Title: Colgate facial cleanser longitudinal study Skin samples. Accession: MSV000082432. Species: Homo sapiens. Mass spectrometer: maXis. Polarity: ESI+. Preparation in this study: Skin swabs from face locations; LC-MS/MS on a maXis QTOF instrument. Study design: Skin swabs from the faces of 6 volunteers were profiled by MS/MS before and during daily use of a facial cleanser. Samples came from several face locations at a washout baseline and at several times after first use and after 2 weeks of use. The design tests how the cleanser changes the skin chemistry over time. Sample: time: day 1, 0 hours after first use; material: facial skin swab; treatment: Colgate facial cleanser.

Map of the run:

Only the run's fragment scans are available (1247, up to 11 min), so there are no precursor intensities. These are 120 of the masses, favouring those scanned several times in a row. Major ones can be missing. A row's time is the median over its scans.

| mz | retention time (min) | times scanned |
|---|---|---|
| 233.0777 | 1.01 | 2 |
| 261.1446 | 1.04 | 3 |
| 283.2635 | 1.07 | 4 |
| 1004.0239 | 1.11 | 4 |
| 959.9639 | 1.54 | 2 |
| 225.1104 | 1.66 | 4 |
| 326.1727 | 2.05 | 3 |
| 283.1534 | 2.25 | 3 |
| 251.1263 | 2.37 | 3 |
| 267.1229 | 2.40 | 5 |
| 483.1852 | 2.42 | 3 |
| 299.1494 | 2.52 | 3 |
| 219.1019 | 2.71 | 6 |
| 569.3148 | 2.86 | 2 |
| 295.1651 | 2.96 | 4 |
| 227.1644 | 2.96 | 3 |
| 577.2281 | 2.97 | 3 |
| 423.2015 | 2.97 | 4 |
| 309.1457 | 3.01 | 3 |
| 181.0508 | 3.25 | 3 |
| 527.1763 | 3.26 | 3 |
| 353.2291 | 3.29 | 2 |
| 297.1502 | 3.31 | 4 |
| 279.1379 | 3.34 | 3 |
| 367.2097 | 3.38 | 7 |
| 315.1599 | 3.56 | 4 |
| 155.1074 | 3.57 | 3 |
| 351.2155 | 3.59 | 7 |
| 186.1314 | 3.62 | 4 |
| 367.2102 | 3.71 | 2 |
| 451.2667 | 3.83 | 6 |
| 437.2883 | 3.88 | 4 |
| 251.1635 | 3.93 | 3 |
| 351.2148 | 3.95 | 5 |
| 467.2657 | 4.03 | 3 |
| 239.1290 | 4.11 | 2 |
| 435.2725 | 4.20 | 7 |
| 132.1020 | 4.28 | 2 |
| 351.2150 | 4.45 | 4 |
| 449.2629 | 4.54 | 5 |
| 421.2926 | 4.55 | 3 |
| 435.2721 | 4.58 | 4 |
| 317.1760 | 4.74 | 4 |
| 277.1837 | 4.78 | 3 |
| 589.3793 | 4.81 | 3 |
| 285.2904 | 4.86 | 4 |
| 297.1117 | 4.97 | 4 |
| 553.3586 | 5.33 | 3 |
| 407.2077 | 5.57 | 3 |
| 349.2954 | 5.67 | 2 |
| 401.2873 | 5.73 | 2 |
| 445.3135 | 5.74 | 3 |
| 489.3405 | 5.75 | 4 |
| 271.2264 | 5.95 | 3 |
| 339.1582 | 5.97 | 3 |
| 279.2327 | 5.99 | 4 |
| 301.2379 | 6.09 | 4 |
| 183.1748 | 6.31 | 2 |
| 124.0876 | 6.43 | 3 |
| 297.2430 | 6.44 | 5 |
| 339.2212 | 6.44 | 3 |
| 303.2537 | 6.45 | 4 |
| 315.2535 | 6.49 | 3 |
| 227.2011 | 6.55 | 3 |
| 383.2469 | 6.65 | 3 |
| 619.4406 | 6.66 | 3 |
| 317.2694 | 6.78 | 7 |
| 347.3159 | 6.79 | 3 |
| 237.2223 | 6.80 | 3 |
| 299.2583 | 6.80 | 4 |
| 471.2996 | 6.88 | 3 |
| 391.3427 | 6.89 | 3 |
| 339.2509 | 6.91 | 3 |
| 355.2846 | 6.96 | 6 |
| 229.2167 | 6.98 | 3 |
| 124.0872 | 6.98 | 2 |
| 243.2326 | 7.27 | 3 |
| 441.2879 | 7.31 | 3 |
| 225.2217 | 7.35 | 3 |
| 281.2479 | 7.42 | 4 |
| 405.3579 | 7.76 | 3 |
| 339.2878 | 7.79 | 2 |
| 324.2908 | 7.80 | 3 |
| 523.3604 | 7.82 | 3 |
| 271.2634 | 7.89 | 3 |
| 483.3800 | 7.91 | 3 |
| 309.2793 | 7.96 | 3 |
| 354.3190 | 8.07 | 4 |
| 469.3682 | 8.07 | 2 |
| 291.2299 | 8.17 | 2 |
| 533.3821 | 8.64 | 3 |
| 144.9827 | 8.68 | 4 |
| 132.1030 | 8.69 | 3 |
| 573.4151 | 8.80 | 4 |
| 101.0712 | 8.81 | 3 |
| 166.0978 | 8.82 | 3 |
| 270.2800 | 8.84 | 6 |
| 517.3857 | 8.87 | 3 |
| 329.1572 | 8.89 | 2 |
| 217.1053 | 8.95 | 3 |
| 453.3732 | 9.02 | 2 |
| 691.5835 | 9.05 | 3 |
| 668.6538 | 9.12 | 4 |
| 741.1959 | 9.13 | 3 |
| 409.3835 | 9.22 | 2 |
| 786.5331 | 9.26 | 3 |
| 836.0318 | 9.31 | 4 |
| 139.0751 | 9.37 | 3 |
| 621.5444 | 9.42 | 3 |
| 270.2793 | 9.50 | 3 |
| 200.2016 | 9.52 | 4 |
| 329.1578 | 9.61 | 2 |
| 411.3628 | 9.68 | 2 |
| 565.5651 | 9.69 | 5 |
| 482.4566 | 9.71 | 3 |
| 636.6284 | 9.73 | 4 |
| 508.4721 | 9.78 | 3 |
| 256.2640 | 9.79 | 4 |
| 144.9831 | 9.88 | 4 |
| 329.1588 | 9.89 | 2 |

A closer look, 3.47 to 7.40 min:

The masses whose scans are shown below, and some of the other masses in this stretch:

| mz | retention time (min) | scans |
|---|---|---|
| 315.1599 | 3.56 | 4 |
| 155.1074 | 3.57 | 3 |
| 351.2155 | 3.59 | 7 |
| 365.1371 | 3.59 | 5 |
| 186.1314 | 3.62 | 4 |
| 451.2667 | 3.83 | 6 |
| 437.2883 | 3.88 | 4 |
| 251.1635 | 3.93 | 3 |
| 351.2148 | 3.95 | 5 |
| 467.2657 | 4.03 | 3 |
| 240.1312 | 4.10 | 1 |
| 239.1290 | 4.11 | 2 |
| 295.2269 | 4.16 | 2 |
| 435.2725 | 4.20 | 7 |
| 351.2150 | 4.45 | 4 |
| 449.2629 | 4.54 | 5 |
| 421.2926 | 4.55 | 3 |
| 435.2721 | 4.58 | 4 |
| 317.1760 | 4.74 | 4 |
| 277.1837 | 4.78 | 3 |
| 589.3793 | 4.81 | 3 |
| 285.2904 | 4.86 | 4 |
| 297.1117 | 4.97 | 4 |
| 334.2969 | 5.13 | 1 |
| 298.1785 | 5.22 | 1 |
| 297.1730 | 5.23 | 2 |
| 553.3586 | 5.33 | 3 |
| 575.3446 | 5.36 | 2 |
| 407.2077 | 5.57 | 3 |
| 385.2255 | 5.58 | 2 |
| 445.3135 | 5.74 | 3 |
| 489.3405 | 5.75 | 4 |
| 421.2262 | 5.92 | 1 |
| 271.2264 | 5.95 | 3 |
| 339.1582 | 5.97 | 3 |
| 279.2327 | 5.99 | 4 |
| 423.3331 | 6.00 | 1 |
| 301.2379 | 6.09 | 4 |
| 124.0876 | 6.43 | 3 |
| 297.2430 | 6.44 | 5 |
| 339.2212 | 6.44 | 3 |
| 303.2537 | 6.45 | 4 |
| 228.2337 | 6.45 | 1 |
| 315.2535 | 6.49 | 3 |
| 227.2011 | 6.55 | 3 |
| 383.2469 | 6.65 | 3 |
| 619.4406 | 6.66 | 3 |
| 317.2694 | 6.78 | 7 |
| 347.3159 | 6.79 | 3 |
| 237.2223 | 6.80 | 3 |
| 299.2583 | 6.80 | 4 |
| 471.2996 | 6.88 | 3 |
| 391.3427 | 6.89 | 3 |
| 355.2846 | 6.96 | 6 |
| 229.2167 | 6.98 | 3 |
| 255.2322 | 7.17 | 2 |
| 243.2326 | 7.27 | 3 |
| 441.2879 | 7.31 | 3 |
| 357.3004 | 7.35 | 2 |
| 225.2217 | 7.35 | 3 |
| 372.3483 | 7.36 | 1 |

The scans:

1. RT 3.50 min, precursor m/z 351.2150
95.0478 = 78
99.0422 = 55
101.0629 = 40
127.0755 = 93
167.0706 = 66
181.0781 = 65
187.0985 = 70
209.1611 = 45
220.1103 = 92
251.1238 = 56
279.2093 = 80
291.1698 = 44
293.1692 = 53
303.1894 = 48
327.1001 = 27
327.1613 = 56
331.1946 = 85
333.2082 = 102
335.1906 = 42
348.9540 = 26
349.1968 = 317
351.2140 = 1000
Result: Tentative composition C20H31O5+. This scan alone may not settle the call.

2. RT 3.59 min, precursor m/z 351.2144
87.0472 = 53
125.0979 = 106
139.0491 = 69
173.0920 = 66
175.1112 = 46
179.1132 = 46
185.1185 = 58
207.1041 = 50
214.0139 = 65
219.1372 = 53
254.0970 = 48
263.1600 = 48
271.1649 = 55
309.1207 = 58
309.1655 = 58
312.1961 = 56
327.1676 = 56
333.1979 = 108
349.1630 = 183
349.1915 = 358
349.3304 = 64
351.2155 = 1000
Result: Tentative composition C20H31O5+. This scan alone may not settle the call.

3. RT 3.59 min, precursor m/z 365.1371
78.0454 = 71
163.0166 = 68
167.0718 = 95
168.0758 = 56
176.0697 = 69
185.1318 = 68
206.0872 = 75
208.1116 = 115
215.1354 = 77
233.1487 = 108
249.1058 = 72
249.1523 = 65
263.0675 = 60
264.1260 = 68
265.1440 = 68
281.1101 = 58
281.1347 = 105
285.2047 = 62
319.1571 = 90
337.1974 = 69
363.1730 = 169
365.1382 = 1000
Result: Tentative composition C20H22NaO5+. Another ion of the same compound would help confirm this.

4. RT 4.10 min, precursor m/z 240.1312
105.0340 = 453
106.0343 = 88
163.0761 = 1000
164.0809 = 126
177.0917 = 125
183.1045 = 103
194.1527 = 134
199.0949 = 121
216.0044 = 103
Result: C13H19O4+; most likely C13H18O4 as [M+H]+. No structure assigned. What was isolated is the M+1 isotope of that ion.

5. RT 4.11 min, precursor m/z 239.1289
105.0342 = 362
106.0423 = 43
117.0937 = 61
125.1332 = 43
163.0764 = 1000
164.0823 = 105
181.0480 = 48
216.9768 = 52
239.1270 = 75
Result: C13H19O4+; most likely C13H18O4 as [M+H]+. No structure assigned.
Peak formulas, by exact mass: m/z 105.0342 C7H5O+ (loss of C6H14O3); m/z 125.1332 C9H17+ (loss of C4H2O4); m/z 163.0764 C10H11O2+ (loss of C3H8O2); m/z 181.0480 C9H9O4+ (loss of C4H10); m/z 239.1270 precursor

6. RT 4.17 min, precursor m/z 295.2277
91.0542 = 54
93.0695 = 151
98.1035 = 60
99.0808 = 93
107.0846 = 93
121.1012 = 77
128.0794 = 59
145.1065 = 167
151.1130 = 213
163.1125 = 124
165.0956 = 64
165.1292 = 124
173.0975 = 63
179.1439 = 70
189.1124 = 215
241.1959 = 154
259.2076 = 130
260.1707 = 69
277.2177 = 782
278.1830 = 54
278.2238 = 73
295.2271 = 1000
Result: The ion is C18H31O3+.
Peak formulas, by exact mass: m/z 91.0542 C7H7+; m/z 93.0695 C7H9+; m/z 99.0808 C6H11O+ (loss of C12H20O2); m/z 107.0846 C8H11+ (loss of C10H20O3); m/z 121.1012 C9H13+ (loss of C9H18O3); m/z 163.1125 C11H15O+ (loss of C7H16O2); m/z 179.1439 C12H19O+ (loss of C6H12O2); m/z 241.1959 C18H25+ (loss of 3 H2O); m/z 277.2177 C18H29O2+ (loss of H2O); m/z 295.2271 precursor

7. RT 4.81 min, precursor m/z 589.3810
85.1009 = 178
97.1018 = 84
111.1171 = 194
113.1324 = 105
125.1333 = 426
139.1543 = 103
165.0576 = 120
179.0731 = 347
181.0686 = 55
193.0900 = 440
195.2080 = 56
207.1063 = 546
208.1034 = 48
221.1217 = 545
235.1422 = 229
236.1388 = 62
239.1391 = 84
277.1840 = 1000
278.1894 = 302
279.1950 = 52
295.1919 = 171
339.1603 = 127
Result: The ion is C28H61O8S2+.
Peak formulas, by exact mass: m/z 85.1009 C6H13+; m/z 97.1018 C7H13+; m/z 111.1171 C8H15+; m/z 113.1324 C8H17+; m/z 125.1333 C9H17+; m/z 165.0576 C6H13O3S+; m/z 179.0731 C7H15O3S+; m/z 181.0686 C10H13OS+; m/z 193.0900 C8H17O3S+; m/z 207.1063 C9H19O3S+; m/z 221.1217 C10H21O3S+; m/z 277.1840 C14H29O3S+

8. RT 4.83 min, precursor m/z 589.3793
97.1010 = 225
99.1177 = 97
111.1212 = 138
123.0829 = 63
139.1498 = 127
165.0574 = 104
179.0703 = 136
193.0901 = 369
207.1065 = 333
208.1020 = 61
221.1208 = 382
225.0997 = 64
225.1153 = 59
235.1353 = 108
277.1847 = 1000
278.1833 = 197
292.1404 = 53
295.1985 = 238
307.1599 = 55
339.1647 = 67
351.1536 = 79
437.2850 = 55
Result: The ion is C28H61O8S2+.
Peak formulas, by exact mass: m/z 97.1010 C7H13+; m/z 99.1177 C7H15+; m/z 165.0574 C6H13O3S+; m/z 179.0703 C10H11O3+; m/z 193.0901 C8H17O3S+; m/z 221.1208 C10H21O3S+; m/z 225.1153 C9H21O4S+; m/z 235.1353 C11H23O3S+; m/z 277.1847 C14H29O3S+

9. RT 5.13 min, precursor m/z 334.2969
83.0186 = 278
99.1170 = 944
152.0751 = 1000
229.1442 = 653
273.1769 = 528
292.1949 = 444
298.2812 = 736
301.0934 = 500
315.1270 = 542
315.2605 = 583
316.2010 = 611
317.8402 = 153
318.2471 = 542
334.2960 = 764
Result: Tentative composition C18H40NO4+. This scan alone may not settle the call. Some main peaks are unassigned, so the spectrum may be mixed.

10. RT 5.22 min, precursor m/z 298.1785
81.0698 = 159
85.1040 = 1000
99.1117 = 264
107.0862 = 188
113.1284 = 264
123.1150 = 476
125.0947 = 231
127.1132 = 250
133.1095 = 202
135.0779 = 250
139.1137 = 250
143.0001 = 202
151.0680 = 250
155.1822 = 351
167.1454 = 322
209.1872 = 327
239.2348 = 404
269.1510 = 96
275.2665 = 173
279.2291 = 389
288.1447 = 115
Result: Low-mass fragments fit 107.0862 C8H11+, 81.0698 C6H9+.

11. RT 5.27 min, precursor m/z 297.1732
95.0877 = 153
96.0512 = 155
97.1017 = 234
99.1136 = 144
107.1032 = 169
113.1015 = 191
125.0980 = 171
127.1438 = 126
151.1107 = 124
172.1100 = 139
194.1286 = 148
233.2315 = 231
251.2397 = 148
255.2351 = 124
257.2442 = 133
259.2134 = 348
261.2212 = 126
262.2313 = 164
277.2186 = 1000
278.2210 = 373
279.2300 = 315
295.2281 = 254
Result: Low-mass fragments fit 97.1017 C7H13+.

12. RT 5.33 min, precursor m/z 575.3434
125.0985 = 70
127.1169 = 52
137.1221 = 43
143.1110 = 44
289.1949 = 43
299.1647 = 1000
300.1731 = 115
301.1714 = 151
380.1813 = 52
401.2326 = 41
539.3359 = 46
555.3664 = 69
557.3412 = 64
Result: Tentative composition C29H51O11+. This scan alone may not settle the call.
Peak formulas, by exact mass: m/z 289.1949 C22H25+; m/z 299.1647 C19H23O3+

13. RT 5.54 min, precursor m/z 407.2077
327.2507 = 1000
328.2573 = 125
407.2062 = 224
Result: C17H36NaO7S+; most likely C17H36O7S as [M+Na]+. No structure assigned.
Candidates for C17H36O7S [M+Na]+, with the chance of each: 2-[2-(2-undecoxyethoxy)ethoxy]ethyl hydrogen sulfate, CCCCCCCCCCCOCCOCCOCCOS(=O)(=O)O 0.46; other 0.54
Peak formulas, by exact mass: m/z 327.2507 C17H36NaO4+ (loss of SO3); m/z 407.2062 precursor

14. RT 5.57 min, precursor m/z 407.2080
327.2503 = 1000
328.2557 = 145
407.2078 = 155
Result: C17H36NaO7S+; most likely C17H36O7S as [M+Na]+. No structure assigned.
Candidates for C17H36O7S [M+Na]+, with the chance of each: 2-[2-(2-undecoxyethoxy)ethoxy]ethyl hydrogen sulfate, CCCCCCCCCCCOCCOCCOCCOS(=O)(=O)O 0.45; other 0.55
Peak formulas, by exact mass: m/z 327.2503 C17H36NaO4+ (loss of SO3); m/z 407.2078 precursor

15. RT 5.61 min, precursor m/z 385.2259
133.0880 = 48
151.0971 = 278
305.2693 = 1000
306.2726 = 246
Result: Comes out with scan 13, and the two masses fit one molecule, C17H36O7S, as [M+Na]+ there and [M+H]+ here. [M+H]+ of C17H36O7S; a weak lead is 2-[2-(2-undecoxyethoxy)ethoxy]ethyl hydrogen sulfate, CCCCCCCCCCCOCCOCCOCCOS(=O)(=O)O or something close to it.
Peak formulas, by exact mass: m/z 151.0971 C6H15O4+; m/z 305.2693 C17H37O4+ (loss of SO3)

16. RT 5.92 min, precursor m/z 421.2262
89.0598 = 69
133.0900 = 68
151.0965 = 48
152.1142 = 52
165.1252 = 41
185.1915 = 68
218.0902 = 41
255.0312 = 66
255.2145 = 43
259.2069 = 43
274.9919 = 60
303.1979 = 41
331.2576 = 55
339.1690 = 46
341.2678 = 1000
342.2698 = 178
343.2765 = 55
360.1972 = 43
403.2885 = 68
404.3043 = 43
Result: Mass differences fit SO3 to 341.2678. Low-mass fragments fit 89.0598 C4H9O2+.

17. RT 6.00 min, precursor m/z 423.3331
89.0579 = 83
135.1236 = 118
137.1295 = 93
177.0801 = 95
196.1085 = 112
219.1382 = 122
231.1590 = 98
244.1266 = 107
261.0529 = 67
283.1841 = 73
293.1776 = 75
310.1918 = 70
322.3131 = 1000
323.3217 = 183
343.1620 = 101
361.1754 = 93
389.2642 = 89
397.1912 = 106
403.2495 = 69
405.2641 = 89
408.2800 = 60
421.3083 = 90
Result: Tentative composition C22H47O7+. This scan alone may not settle the call. Some main peaks are unassigned, so the spectrum may be mixed.

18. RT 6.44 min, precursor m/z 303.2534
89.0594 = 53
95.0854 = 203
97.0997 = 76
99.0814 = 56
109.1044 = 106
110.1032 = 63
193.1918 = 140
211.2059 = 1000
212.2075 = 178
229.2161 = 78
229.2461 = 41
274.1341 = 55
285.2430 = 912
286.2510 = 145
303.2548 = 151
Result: C17H34O4, [M+H]+: MG 14:0 or an isomer (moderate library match). The spectrum gives chain length, not branching or attachment site.
Peak formulas, by exact mass: m/z 95.0854 C7H11+; m/z 211.2059 C14H27O+ (loss of C3H8O3); m/z 229.2161 C14H29O2+ (loss of C3H6O2); m/z 285.2430 C17H33O3+ (loss of H2O); m/z 303.2548 precursor

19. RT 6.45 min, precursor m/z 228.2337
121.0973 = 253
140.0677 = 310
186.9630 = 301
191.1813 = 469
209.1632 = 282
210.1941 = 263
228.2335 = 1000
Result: Tentative composition C14H30NO+. This scan alone may not settle the call. Some main peaks are unassigned, so the spectrum may be mixed.

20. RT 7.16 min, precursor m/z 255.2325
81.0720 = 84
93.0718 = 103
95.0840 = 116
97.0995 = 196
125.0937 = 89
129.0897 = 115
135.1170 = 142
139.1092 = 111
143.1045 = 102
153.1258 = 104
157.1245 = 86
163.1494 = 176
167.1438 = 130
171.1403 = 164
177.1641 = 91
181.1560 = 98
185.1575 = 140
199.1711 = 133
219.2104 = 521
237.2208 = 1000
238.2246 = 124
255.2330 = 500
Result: The ion is C16H31O2+.
Peak formulas, by exact mass: m/z 129.0897 C7H13O2+ (loss of C9H18); m/z 135.1170 C10H15+; m/z 167.1438 C11H19O+ (loss of C5H12O); m/z 177.1641 C13H21+; m/z 219.2104 C16H27+ (loss of 2 H2O); m/z 237.2208 C16H29O+ (loss of H2O); m/z 255.2330 precursor

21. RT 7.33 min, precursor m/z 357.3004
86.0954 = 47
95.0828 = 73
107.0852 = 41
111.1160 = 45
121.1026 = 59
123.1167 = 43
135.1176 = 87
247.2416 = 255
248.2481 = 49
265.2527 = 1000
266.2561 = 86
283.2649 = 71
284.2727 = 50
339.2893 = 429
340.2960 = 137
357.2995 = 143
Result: [M+H]+ of C21H40O4. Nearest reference: MG 18:1; the fit is partial.
Peak formulas, by exact mass: m/z 107.0852 C8H11+; m/z 111.1160 C8H15+; m/z 123.1167 C9H15+; m/z 135.1176 C10H15+; m/z 247.2416 C18H31+; m/z 265.2527 C18H33O+ (loss of C3H8O3); m/z 283.2649 C18H35O2+ (loss of C3H6O2); m/z 339.2893 C21H39O3+ (loss of H2O); m/z 357.2995 precursor

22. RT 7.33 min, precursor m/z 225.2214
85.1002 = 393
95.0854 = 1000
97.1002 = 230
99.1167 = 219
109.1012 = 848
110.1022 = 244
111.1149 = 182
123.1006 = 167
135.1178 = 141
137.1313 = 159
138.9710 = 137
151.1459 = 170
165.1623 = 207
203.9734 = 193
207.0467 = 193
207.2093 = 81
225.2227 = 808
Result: The ion is C15H29O+.
Peak formulas, by exact mass: m/z 85.1002 C6H13+ (loss of C9H16O); m/z 95.0854 C7H11+ (loss of C8H18O); m/z 97.1002 C7H13+ (loss of C8H16O); m/z 99.1167 C7H15+ (loss of C8H14O); m/z 109.1012 C8H13+ (loss of C7H16O); m/z 137.1313 C10H17+ (loss of C5H12O); m/z 165.1623 C12H21+ (loss of C3H8O); m/z 207.2093 C15H27+ (loss of H2O); m/z 225.2227 precursor

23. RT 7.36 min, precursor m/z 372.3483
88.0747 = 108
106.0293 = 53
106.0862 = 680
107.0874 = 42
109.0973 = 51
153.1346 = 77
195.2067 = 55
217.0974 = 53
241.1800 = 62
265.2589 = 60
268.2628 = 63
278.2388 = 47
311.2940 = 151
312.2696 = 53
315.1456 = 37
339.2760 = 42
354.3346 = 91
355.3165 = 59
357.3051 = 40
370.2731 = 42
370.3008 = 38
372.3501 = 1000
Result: C22H46NO3+; most likely C22H45NO3 as [M+H]+. No structure assigned.
Candidates for C22H45NO3 [M+H]+, with the chance of each: N,N-bis(2-hydroxyethyl)octadecanamide, CCCCCCCCCCCCCCCCCC(=O)N(CCO)CCO 0.37; other 0.63
Peak formulas, by exact mass: m/z 88.0747 C4H10NO+; m/z 106.0862 C4H12NO2+; m/z 268.2628 C17H34NO+ (loss of C5H12O2); m/z 311.2940 C20H39O2+ (loss of C2H7NO); m/z 354.3346 C22H44NO2+ (loss of H2O); m/z 372.3501 precursor

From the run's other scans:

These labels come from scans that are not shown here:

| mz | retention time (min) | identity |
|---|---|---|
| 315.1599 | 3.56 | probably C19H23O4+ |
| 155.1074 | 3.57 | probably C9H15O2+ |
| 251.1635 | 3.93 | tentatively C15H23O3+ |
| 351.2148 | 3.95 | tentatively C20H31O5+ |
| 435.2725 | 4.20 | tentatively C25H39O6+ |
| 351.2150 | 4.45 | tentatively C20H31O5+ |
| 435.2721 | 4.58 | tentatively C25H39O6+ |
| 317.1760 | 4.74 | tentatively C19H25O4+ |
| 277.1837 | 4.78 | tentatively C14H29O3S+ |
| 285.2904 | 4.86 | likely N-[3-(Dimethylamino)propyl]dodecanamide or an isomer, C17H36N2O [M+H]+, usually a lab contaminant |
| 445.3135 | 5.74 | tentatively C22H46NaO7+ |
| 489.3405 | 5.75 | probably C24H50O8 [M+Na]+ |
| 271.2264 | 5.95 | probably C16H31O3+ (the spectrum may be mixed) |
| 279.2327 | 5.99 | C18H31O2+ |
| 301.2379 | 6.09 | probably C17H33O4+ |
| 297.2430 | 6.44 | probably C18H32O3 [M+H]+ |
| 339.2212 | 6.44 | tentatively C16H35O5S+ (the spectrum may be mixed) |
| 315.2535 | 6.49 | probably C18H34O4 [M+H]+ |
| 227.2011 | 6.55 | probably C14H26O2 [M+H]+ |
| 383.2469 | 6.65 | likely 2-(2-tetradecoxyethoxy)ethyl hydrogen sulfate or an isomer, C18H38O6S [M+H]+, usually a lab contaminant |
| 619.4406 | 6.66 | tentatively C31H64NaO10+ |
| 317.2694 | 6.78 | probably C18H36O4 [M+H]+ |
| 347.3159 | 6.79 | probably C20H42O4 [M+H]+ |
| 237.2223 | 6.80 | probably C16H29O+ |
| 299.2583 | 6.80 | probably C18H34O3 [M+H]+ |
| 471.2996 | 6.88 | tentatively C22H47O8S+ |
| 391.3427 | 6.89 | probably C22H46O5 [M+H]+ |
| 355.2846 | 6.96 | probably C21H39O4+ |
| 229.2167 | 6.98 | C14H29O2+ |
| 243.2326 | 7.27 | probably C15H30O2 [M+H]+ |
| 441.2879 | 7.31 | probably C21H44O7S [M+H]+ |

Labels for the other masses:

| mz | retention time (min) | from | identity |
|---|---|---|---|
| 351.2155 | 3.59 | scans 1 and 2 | tentatively C20H31O5+ |
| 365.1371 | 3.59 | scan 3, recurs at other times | tentatively C20H22NaO5+ (perhaps background, or a peak's tail) |
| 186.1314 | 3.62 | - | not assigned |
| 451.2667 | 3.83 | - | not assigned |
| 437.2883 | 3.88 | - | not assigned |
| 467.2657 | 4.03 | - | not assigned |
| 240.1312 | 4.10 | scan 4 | perhaps an isotope peak of C13H19O4+ |
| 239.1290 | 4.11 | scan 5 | probably C13H18O4 [M+H]+ |
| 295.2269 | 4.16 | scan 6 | C18H31O3+ |
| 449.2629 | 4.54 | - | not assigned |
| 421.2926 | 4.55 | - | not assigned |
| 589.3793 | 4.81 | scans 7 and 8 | C28H61O8S2+ |
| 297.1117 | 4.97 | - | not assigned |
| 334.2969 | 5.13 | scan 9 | tentatively C18H40NO4+ (the spectrum may be mixed) |
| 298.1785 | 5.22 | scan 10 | not assigned |
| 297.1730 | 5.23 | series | probably an ethoxylated polymer, one of a series 44.026 Da apart in neutral mass |
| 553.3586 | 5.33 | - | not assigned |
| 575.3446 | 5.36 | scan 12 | tentatively C29H51O11+ |
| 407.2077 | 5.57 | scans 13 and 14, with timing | probably [M+Na]+ of the molecule that gives 385.2255 (C17H36O7S), usually a lab contaminant |
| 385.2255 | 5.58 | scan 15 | tentatively 2-[2-(2-undecoxyethoxy)ethoxy]ethyl hydrogen sulfate or an isomer, C17H36O7S [M+H]+, usually a lab contaminant |
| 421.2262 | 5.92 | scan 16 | not assigned |
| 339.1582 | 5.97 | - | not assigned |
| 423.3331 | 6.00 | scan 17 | tentatively C22H47O7+ (the spectrum may be mixed) |
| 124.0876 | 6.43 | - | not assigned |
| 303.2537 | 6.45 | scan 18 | tentatively MG 14:0 or an isomer, C17H34O4 [M+H]+ |
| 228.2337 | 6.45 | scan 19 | tentatively C14H30NO+ (the spectrum may be mixed) |
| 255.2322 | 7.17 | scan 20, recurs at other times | C16H31O2+ (perhaps background, or a peak's tail) |
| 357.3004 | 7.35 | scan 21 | tentatively MG 18:1 or an isomer, C21H40O4 [M+H]+ |
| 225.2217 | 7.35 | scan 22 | C15H29O+ |
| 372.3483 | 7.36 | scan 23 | probably C22H45NO3 [M+H]+ |

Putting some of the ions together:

- At 5.58 min, 2 masses probably come from one molecule, tentatively 2-[2-(2-undecoxyethoxy)ethoxy]ethyl hydrogen sulfate or an isomer (C17H36O7S), usually a lab contaminant: 385.2255 [M+H]+ and 407.2077 [M+Na]+.